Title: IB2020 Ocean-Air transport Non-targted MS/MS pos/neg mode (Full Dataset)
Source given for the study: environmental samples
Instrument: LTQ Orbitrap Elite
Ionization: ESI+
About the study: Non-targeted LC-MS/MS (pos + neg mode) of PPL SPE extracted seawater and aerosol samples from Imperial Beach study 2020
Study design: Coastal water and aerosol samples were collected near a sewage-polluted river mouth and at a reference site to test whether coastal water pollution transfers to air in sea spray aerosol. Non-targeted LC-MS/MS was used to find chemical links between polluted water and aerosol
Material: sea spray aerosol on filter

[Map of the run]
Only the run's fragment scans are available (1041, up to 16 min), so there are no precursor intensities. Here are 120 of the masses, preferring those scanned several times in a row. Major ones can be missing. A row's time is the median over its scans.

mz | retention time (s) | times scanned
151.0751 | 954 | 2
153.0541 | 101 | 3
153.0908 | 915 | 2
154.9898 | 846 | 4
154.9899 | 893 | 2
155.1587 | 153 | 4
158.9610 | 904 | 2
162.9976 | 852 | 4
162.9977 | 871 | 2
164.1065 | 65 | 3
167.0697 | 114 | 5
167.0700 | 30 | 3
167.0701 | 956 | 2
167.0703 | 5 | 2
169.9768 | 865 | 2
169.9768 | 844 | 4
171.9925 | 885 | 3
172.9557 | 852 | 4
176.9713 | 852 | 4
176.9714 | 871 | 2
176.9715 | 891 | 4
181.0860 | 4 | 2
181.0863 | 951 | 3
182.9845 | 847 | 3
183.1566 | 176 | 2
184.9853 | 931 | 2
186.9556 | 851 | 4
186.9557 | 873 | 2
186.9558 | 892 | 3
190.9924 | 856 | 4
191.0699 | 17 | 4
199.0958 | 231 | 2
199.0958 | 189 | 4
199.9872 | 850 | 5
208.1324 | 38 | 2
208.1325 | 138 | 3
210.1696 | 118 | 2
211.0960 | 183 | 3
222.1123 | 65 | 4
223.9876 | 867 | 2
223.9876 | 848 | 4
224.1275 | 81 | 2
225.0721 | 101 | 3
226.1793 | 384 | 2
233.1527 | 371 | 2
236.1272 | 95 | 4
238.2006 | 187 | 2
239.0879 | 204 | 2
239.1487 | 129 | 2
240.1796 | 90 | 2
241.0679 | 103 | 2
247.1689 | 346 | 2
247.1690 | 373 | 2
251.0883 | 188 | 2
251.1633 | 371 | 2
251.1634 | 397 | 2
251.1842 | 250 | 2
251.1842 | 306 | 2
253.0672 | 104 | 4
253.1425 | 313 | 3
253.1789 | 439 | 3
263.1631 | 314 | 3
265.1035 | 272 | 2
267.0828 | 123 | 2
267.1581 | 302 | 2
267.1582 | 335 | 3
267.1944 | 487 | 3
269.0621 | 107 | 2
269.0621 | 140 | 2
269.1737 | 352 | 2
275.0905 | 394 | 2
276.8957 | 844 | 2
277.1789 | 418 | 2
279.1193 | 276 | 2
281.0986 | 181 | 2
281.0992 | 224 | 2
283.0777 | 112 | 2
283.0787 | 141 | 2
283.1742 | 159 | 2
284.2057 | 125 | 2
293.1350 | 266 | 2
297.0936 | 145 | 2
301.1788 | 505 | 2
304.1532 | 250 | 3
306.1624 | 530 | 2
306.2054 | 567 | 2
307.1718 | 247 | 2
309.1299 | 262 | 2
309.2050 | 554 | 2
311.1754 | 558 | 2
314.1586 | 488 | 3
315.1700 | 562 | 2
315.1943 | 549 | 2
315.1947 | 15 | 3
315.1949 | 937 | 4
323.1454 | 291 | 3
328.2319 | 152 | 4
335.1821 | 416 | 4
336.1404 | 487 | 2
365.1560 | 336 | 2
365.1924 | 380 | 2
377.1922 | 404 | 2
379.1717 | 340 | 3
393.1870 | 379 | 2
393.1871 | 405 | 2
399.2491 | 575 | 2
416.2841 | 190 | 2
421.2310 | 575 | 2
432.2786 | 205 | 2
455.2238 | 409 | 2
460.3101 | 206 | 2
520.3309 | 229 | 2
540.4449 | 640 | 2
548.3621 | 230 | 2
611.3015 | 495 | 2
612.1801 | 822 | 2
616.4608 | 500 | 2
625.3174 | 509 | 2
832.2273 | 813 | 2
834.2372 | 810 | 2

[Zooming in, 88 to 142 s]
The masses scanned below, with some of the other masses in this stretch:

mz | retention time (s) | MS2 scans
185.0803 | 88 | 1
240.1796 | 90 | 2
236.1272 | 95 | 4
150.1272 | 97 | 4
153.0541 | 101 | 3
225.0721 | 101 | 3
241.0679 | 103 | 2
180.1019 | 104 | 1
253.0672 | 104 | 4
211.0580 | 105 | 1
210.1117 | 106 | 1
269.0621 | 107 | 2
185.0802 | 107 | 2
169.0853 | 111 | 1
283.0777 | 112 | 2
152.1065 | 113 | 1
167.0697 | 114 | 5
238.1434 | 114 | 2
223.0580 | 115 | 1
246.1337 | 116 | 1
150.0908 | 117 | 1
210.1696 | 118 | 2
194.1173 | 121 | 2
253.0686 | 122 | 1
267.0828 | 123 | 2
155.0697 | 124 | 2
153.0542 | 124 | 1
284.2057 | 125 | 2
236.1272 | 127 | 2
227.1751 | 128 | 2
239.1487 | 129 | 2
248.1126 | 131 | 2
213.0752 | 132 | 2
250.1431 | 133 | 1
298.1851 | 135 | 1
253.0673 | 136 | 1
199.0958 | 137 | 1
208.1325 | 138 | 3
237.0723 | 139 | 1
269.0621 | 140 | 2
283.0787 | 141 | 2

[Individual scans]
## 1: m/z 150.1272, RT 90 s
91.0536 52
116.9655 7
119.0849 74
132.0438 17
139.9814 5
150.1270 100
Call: Ion formula C10H16N+; adduct and structure open. Class: Benzene and substituted derivatives.
Peak assignments:
91.0536 C7H7+ loss of C3H9N
119.0849 C9H11+ loss of CH5N
150.1270 C10H16N+ (precursor)

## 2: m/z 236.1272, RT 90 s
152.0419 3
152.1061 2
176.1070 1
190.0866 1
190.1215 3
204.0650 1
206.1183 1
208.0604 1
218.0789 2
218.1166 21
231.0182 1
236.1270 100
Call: Ion formula C13H18NO3+; adduct and structure open.
Peak assignments:
152.1061 C9H14NO+ loss of C4H4O2
176.1070 C11H14NO+ loss of C2H4O2
190.1215 C12H16NO+ loss of CH2O2
218.1166 C13H16NO2+ loss of H2O
236.1270 C13H18NO3+ (precursor)

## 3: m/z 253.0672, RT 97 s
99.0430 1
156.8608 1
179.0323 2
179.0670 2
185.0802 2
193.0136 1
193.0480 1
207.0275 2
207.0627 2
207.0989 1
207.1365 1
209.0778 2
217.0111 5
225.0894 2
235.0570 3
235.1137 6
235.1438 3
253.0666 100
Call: Ion C10H14NaO6+, likely [M+Na]+ of C10H14O6; structure open.

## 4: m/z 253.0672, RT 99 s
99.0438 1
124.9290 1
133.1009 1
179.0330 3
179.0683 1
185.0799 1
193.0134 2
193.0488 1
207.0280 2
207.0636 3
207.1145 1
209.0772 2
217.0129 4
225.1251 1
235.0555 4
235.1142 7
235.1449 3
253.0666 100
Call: Ion C10H14NaO6+, likely [M+Na]+ of C10H14O6; structure open.

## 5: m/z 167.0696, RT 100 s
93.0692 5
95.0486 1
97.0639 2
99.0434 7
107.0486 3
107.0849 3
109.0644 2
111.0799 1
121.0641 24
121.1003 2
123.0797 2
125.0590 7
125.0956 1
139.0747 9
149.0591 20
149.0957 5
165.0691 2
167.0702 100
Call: Ion formula C9H11O3+; adduct and structure open.
Peak assignments:
93.0692 C7H9+ loss of C2H2O3
95.0486 C6H7O+ loss of C3H4O2
97.0639 C6H9O+ loss of C3H2O2
99.0434 C5H7O2+ loss of C4H4O
107.0486 C7H7O+ loss of C2H4O2
109.0644 C7H9O+ loss of C2H2O2
111.0799 C7H11O+ loss of C2O2
121.0641 C8H9O+ loss of CH2O2
123.0797 C8H11O+ loss of CO2
125.0590 C7H9O2+ loss of C2H2O
139.0747 C8H11O2+ loss of CO
149.0591 C9H9O2+ loss of H2O
167.0702 C9H11O3+ (precursor)

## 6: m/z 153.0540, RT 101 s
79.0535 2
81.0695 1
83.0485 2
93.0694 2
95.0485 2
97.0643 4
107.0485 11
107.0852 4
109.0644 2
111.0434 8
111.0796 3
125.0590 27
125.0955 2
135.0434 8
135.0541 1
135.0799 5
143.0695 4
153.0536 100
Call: Ion formula C8H9O3+; adduct and structure open.
Peak assignments:
79.0535 C6H7+ loss of C2H2O3
83.0485 C5H7O+ loss of C3H2O2
95.0485 C6H7O+ loss of C2H2O2
97.0643 C6H9O+ loss of C2O2
107.0485 C7H7O+ loss of CH2O2
109.0644 C7H9O+ loss of CO2
111.0434 C6H7O2+ loss of C2H2O
125.0590 C7H9O2+ loss of CO
135.0434 C8H7O2+ loss of H2O
153.0536 C8H9O3+ (precursor)

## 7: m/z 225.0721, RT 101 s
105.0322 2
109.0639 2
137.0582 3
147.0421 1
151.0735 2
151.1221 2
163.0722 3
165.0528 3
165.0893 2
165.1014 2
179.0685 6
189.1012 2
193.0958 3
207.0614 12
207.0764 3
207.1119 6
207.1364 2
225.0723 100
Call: Ion formula C9H14NaO5+; adduct and structure open. A better scan would help confirm this.

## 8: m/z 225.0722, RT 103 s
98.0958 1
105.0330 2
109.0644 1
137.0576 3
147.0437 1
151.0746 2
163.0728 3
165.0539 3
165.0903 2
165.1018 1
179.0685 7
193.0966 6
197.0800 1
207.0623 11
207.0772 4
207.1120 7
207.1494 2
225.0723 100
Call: Ion C9H14NaO5+, likely [M+Na]+ of C9H14O5; structure open.

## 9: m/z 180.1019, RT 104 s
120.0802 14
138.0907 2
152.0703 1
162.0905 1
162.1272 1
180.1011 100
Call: Ion formula C10H14NO2+; adduct and structure open.
Peak assignments:
120.0802 C8H10N+ loss of C2H4O2
138.0907 C8H12NO+ loss of C2H2O
152.0703 C8H10NO2+ loss of C2H4
162.0905 C10H12NO+ loss of H2O
180.1011 C10H14NO2+ (precursor)

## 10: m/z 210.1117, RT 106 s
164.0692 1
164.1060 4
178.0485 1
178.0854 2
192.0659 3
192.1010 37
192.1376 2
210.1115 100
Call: Ion C11H16NO3+, likely [M+H]+ of C11H15NO3; structure open.
Peak assignments:
164.1060 C10H14NO+ loss of CH2O2
178.0854 C10H12NO2+ loss of CH4O
192.1010 C11H14NO2+ loss of H2O
210.1115 C11H16NO3+ (precursor)

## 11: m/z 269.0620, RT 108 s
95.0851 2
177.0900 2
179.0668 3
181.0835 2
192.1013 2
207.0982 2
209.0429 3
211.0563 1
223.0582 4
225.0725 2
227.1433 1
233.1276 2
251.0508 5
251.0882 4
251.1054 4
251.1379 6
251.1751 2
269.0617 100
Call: Tentative composition C10H14NaO7+.

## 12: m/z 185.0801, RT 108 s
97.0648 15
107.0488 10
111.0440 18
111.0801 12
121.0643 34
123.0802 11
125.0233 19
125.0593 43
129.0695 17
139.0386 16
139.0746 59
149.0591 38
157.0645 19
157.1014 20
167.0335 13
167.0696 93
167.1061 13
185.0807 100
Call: Ion C9H13O4+, likely [M+H]+ of C9H12O4; structure open.
Peak assignments:
97.0648 C6H9O+ loss of C3H4O3
107.0488 C7H7O+ loss of C2H6O3
111.0440 C6H7O2+ loss of C3H6O2
111.0801 C7H11O+ loss of C2H2O3
121.0643 C8H9O+ loss of CH2O2 + H2O
123.0802 C8H11O+ loss of CH2O3
125.0233 C6H5O3+ loss of C3H8O
125.0593 C7H9O2+ loss of C2H4O2
139.0386 C7H7O3+ loss of C2H6O
139.0746 C8H11O2+ loss of CH2O2
149.0591 C9H9O2+ loss of 2 H2O
167.0696 C9H11O3+ loss of H2O
185.0807 C9H13O4+ (precursor)

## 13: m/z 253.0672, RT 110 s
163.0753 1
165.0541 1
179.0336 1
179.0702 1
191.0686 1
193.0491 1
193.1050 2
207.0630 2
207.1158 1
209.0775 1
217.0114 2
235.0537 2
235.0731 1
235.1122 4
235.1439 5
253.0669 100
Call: Ion C10H14NaO6+, likely [M+Na]+ of C10H14O6; structure open.

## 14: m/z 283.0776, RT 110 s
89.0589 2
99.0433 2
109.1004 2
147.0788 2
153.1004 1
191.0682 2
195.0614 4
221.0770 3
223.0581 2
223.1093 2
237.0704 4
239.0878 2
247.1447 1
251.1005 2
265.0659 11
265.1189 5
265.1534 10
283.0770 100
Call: Ion formula C11H16NaO7+; adduct and structure open.

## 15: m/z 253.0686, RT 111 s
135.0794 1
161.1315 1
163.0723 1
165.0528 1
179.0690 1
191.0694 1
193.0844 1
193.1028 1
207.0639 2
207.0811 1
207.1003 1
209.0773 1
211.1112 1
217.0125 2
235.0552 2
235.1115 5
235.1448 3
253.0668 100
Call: Ion C10H14NaO6+, likely [M+Na]+ of C10H14O6; structure open.

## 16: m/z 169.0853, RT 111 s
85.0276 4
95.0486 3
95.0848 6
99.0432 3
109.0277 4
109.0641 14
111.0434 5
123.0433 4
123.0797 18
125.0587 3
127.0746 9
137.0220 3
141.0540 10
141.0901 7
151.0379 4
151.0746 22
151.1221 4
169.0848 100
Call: Ion C9H13O3+, likely [M+H]+ of C9H12O3; structure open.
Peak assignments:
85.0276 C4H5O2+ loss of C5H8O
95.0486 C6H7O+ loss of C3H6O2
95.0848 C7H11+ loss of C2H2O3
99.0432 C5H7O2+ loss of C4H6O
109.0277 C6H5O2+ loss of C3H8O
109.0641 C7H9O+ loss of C2H4O2
111.0434 C6H7O2+ loss of C3H6O
123.0433 C7H7O2+ loss of C2H6O
123.0797 C8H11O+ loss of CH2O2
125.0587 C7H9O2+ loss of C2H4O
127.0746 C7H11O2+ loss of C2H2O
141.0540 C7H9O3+ loss of C2H4
141.0901 C8H13O2+ loss of CO
151.0746 C9H11O2+ loss of H2O
169.0848 C9H13O3+ (precursor)
Chance of each structure for C9H12O3 [M+H]+:
3-methyl-2-(3-oxobutyl)-2H-furan-5-one, CC(=O)CCC1OC(=O)C=C1C (0.13)
3,5-dimethyl-5-(2-oxopropyl)furan-2-one, CC(=O)CC1(C)C=C(C)C(=O)O1 (0.04)
8-oxaspiro[4.5]decane-7,9-dione, O=C1CC2(CCCC2)CC(=O)O1 (0.03)
something else (0.80)

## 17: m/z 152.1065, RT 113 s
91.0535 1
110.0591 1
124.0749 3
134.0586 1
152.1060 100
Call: Ion formula C9H14NO+; adduct and structure open.
Peak assignments:
91.0535 C7H7+ loss of C2H7NO
110.0591 C6H8NO+ loss of C3H6
124.0749 C7H10NO+ loss of C2H4
152.1060 C9H14NO+ (precursor)

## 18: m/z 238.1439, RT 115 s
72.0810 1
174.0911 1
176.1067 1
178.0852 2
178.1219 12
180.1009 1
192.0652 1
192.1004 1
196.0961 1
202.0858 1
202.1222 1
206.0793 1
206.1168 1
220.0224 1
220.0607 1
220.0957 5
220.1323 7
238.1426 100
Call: Ion formula C13H20NO3+; adduct and structure open.
Peak assignments:
72.0810 C4H10N+
174.0911 C11H12NO+
176.1067 C11H14NO+ loss of C2H6O2
178.0852 C10H12NO2+ loss of C3H8O
178.1219 C11H16NO+ loss of C2H4O2
180.1009 C10H14NO2+ loss of C3H6O
192.1004 C11H14NO2+ loss of C2H6O
196.0961 C10H14NO3+ loss of C3H6
202.1222 C13H16NO+ loss of 2 H2O
206.1168 C12H16NO2+ loss of CH4O
220.1323 C13H18NO2+ loss of H2O
238.1426 C13H20NO3+ (precursor)

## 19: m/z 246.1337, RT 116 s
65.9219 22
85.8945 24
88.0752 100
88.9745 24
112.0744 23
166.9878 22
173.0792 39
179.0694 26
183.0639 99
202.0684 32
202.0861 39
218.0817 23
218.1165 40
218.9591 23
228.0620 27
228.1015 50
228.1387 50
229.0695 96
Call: By mass alone: 88.0752 C4H10NO+. No formula scored well. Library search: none.

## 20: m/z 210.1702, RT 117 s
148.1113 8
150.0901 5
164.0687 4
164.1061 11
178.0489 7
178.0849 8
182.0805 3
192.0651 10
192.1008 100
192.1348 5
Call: No formula scored well. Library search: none.

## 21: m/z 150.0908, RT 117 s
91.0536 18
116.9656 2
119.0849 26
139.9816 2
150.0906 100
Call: Ion formula C9H12NO+; adduct and structure open.

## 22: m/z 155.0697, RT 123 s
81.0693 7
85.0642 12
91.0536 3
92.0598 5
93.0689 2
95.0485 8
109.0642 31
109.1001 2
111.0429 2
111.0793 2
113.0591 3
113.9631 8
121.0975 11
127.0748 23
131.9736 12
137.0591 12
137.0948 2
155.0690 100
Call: Ion formula C8H11O3+; adduct and structure open.
Peak assignments:
81.0693 C6H9+ loss of C2H2O3
85.0642 C5H9O+ loss of C3H2O2
91.0536 C7H7+ loss of CH2O2 + H2O
93.0689 C7H9+ loss of CH2O3
95.0485 C6H7O+ loss of C2H4O2
109.0642 C7H9O+ loss of CH2O2
111.0429 C6H7O2+ loss of C2H4O
111.0793 C7H11O+ loss of CO2
113.0591 C6H9O2+ loss of C2H2O
127.0748 C7H11O2+ loss of CO
137.0591 C8H9O2+ loss of H2O
155.0690 C8H11O3+ (precursor)

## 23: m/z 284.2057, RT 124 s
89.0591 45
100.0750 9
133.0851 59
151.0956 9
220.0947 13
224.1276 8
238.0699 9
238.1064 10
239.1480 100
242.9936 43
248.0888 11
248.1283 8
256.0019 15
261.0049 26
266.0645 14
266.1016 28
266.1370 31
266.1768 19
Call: Ion C12H30NO6+, likely [M+NH4]+ of C12H26O6; structure open.

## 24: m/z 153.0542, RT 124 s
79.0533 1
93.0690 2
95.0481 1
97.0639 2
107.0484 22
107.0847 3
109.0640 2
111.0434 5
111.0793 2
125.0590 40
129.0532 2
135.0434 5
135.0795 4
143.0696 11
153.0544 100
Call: Ion formula C8H9O3+; adduct and structure open.
Peak assignments:
97.0639 C6H9O+ loss of C2O2
107.0484 C7H7O+ loss of CH2O2
109.0640 C7H9O+ loss of CO2
111.0434 C6H7O2+ loss of C2H2O
125.0590 C7H9O2+ loss of CO
135.0434 C8H7O2+ loss of H2O
153.0544 C8H9O3+ (precursor)

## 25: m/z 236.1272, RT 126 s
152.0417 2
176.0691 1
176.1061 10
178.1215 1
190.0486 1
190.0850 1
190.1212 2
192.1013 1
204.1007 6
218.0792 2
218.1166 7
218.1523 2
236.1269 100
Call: Ion C13H18NO3+, likely [M+H]+ of C13H17NO3; structure open.
Peak assignments:
176.0691 C10H10NO2+ loss of C3H8O
176.1061 C11H14NO+ loss of C2H4O2
178.1215 C11H16NO+ loss of C2H2O2
190.0850 C11H12NO2+ loss of C2H6O
190.1212 C12H16NO+ loss of CH2O2
192.1013 C11H14NO2+ loss of C2H4O
204.1007 C12H14NO2+ loss of CH4O
218.1166 C13H16NO2+ loss of H2O
236.1269 C13H18NO3+ (precursor)

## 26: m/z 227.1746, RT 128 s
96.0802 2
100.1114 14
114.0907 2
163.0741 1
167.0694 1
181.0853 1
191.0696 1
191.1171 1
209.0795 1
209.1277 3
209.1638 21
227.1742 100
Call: Ion C12H23N2O2+, likely [M+H]+ of C12H22N2O2; structure open.
Peak assignments:
96.0802 C6H10N+
100.1114 C6H14N+
114.0907 C6H12NO+
209.1638 C12H21N2O+ loss of H2O
227.1742 C12H23N2O2+ (precursor)
Chance of each structure for C12H22N2O2 [M+H]+:
1,8-diazacyclotetradeca-7,14-diene-7,14-diol, OC1=NCCCCCC(O)=NCCCCC1 (0.24)
1,8-diazacyclotetradecane-2,7-dione, O=C1CCCCC(=O)NCCCCCCN1 (0.11)
6-(3,4,5,6-tetrahydro-2H-azepin-7-ylamino)hexanoic acid, O=C(O)CCCCCNC1=NCCCCC1 (0.06)
something else (0.59)

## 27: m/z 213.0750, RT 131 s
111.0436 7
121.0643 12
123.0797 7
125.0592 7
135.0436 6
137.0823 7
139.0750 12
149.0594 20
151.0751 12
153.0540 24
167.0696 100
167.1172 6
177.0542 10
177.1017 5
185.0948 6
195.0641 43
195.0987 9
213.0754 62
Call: Ion formula C10H13O5+; adduct and structure open.
Peak assignments:
111.0436 C6H7O2+
121.0643 C8H9O+ loss of C2H4O4
123.0797 C8H11O+ loss of C2H2O4
125.0592 C7H9O2+ loss of C3H4O3
135.0436 C8H7O2+ loss of C2H6O3
139.0750 C8H11O2+ loss of C2H2O3
149.0594 C9H9O2+ loss of CH2O2 + H2O
151.0751 C9H11O2+ loss of CH2O3
153.0540 C8H9O3+ loss of C2H4O2
167.0696 C9H11O3+ loss of CH2O2
177.0542 C10H9O3+ loss of 2 H2O
195.0641 C10H11O4+ loss of H2O
213.0754 C10H13O5+ (precursor)

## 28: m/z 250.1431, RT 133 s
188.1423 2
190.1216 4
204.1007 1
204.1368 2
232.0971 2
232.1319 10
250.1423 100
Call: Ion formula C14H20NO3+; adduct and structure open.
Peak assignments:
188.1423 C13H18N+ loss of CH2O3
190.1216 C12H16NO+ loss of C2H4O2
204.1007 C12H14NO2+ loss of C2H6O
204.1368 C13H18NO+ loss of CH2O2
232.1319 C14H18NO2+ loss of H2O
250.1423 C14H20NO3+ (precursor)

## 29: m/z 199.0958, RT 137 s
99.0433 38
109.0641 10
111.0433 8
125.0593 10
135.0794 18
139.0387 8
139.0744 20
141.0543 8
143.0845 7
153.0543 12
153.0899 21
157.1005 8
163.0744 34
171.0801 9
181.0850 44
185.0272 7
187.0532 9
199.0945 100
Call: Ion C10H15O4+, likely [M+H]+ of C10H14O4; structure open.
Peak assignments:
99.0433 C5H7O2+
109.0641 C7H9O+ loss of C3H6O3
111.0433 C6H7O2+ loss of C4H8O2
125.0593 C7H9O2+ loss of C3H6O2
135.0794 C9H11O+ loss of CH2O2 + H2O
139.0387 C7H7O3+ loss of C3H8O
139.0744 C8H11O2+ loss of C2H4O2
141.0543 C7H9O3+ loss of C3H6O
153.0543 C8H9O3+ loss of C2H6O
153.0899 C9H13O2+ loss of CH2O2
163.0744 C10H11O2+ loss of 2 H2O
181.0850 C10H13O3+ loss of H2O
199.0945 C10H15O4+ (precursor)
Chance of each structure for C10H14O4 [M+H]+:
1-(2-methyl-5-oxooxolan-2-yl)pentane-1,4-dione, CC(=O)CCC(=O)C1(C)CCC(=O)O1 (0.20)
something else (0.80)

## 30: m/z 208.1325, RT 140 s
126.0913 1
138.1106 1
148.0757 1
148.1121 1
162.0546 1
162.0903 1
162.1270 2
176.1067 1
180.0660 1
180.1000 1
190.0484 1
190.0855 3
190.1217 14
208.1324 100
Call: Ion formula C12H18NO2+; adduct and structure open.
Peak assignments:
126.0913 C7H12NO+ loss of C5H6O
148.1121 C10H14N+ loss of C2H4O2
162.0903 C10H12NO+ loss of C2H6O
162.1270 C11H16N+ loss of CH2O2
176.1067 C11H14NO+ loss of CH4O
190.1217 C12H16NO+ loss of H2O
208.1324 C12H18NO2+ (precursor)

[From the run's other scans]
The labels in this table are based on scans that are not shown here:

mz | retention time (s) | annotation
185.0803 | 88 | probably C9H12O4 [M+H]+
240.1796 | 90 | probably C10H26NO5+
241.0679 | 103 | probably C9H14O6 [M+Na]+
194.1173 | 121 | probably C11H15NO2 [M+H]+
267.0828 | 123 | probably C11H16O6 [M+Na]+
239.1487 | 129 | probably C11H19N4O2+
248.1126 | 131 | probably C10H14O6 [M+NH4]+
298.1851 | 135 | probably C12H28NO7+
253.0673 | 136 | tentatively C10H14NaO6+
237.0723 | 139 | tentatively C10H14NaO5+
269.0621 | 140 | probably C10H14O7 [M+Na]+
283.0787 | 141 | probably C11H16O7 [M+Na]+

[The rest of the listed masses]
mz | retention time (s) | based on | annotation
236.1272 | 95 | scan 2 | C13H18NO3+
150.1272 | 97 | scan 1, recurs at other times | C10H16N+ (perhaps background, or a peak's tail)
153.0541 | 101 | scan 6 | C8H9O3+
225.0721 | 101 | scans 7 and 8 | probably C9H14O5 [M+Na]+
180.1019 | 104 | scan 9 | C10H14NO2+
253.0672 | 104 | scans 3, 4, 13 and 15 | probably C10H14O6 [M+Na]+
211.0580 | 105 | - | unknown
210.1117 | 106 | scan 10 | probably C11H15NO3 [M+H]+
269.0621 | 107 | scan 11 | tentatively C10H14NaO7+
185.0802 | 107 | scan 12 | probably C9H12O4 [M+H]+
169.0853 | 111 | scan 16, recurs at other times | probably C9H12O3 [M+H]+ (perhaps background, or a peak's tail)
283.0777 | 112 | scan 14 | probably C11H16NaO7+
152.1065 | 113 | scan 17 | C9H14NO+
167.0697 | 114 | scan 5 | C9H11O3+
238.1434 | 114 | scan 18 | C13H20NO3+
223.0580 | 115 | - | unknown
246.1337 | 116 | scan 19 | unknown
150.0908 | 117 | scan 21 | probably C9H12NO+
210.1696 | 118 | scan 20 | unknown
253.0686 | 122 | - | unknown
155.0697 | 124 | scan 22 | C8H11O3+
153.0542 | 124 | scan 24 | C8H9O3+
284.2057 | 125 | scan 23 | probably C12H26O6 [M+NH4]+, in a PEG-type series, so probably a contaminant
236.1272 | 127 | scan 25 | probably C13H17NO3 [M+H]+
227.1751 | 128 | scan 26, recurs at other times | probably C12H22N2O2 [M+H]+ (perhaps background, or a peak's tail)
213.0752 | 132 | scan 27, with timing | probably [M+H-H2O]+ of the molecule that gives 248.1126 (C10H14O6)
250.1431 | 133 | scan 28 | C14H20NO3+
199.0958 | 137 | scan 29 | probably C10H14O4 [M+H]+
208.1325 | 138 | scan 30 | C12H18NO2+

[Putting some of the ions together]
- At 131 s, 2 masses probably come from one molecule, C10H14O6: 248.1126 [M+NH4]+ and 213.0752 [M+H-H2O]+.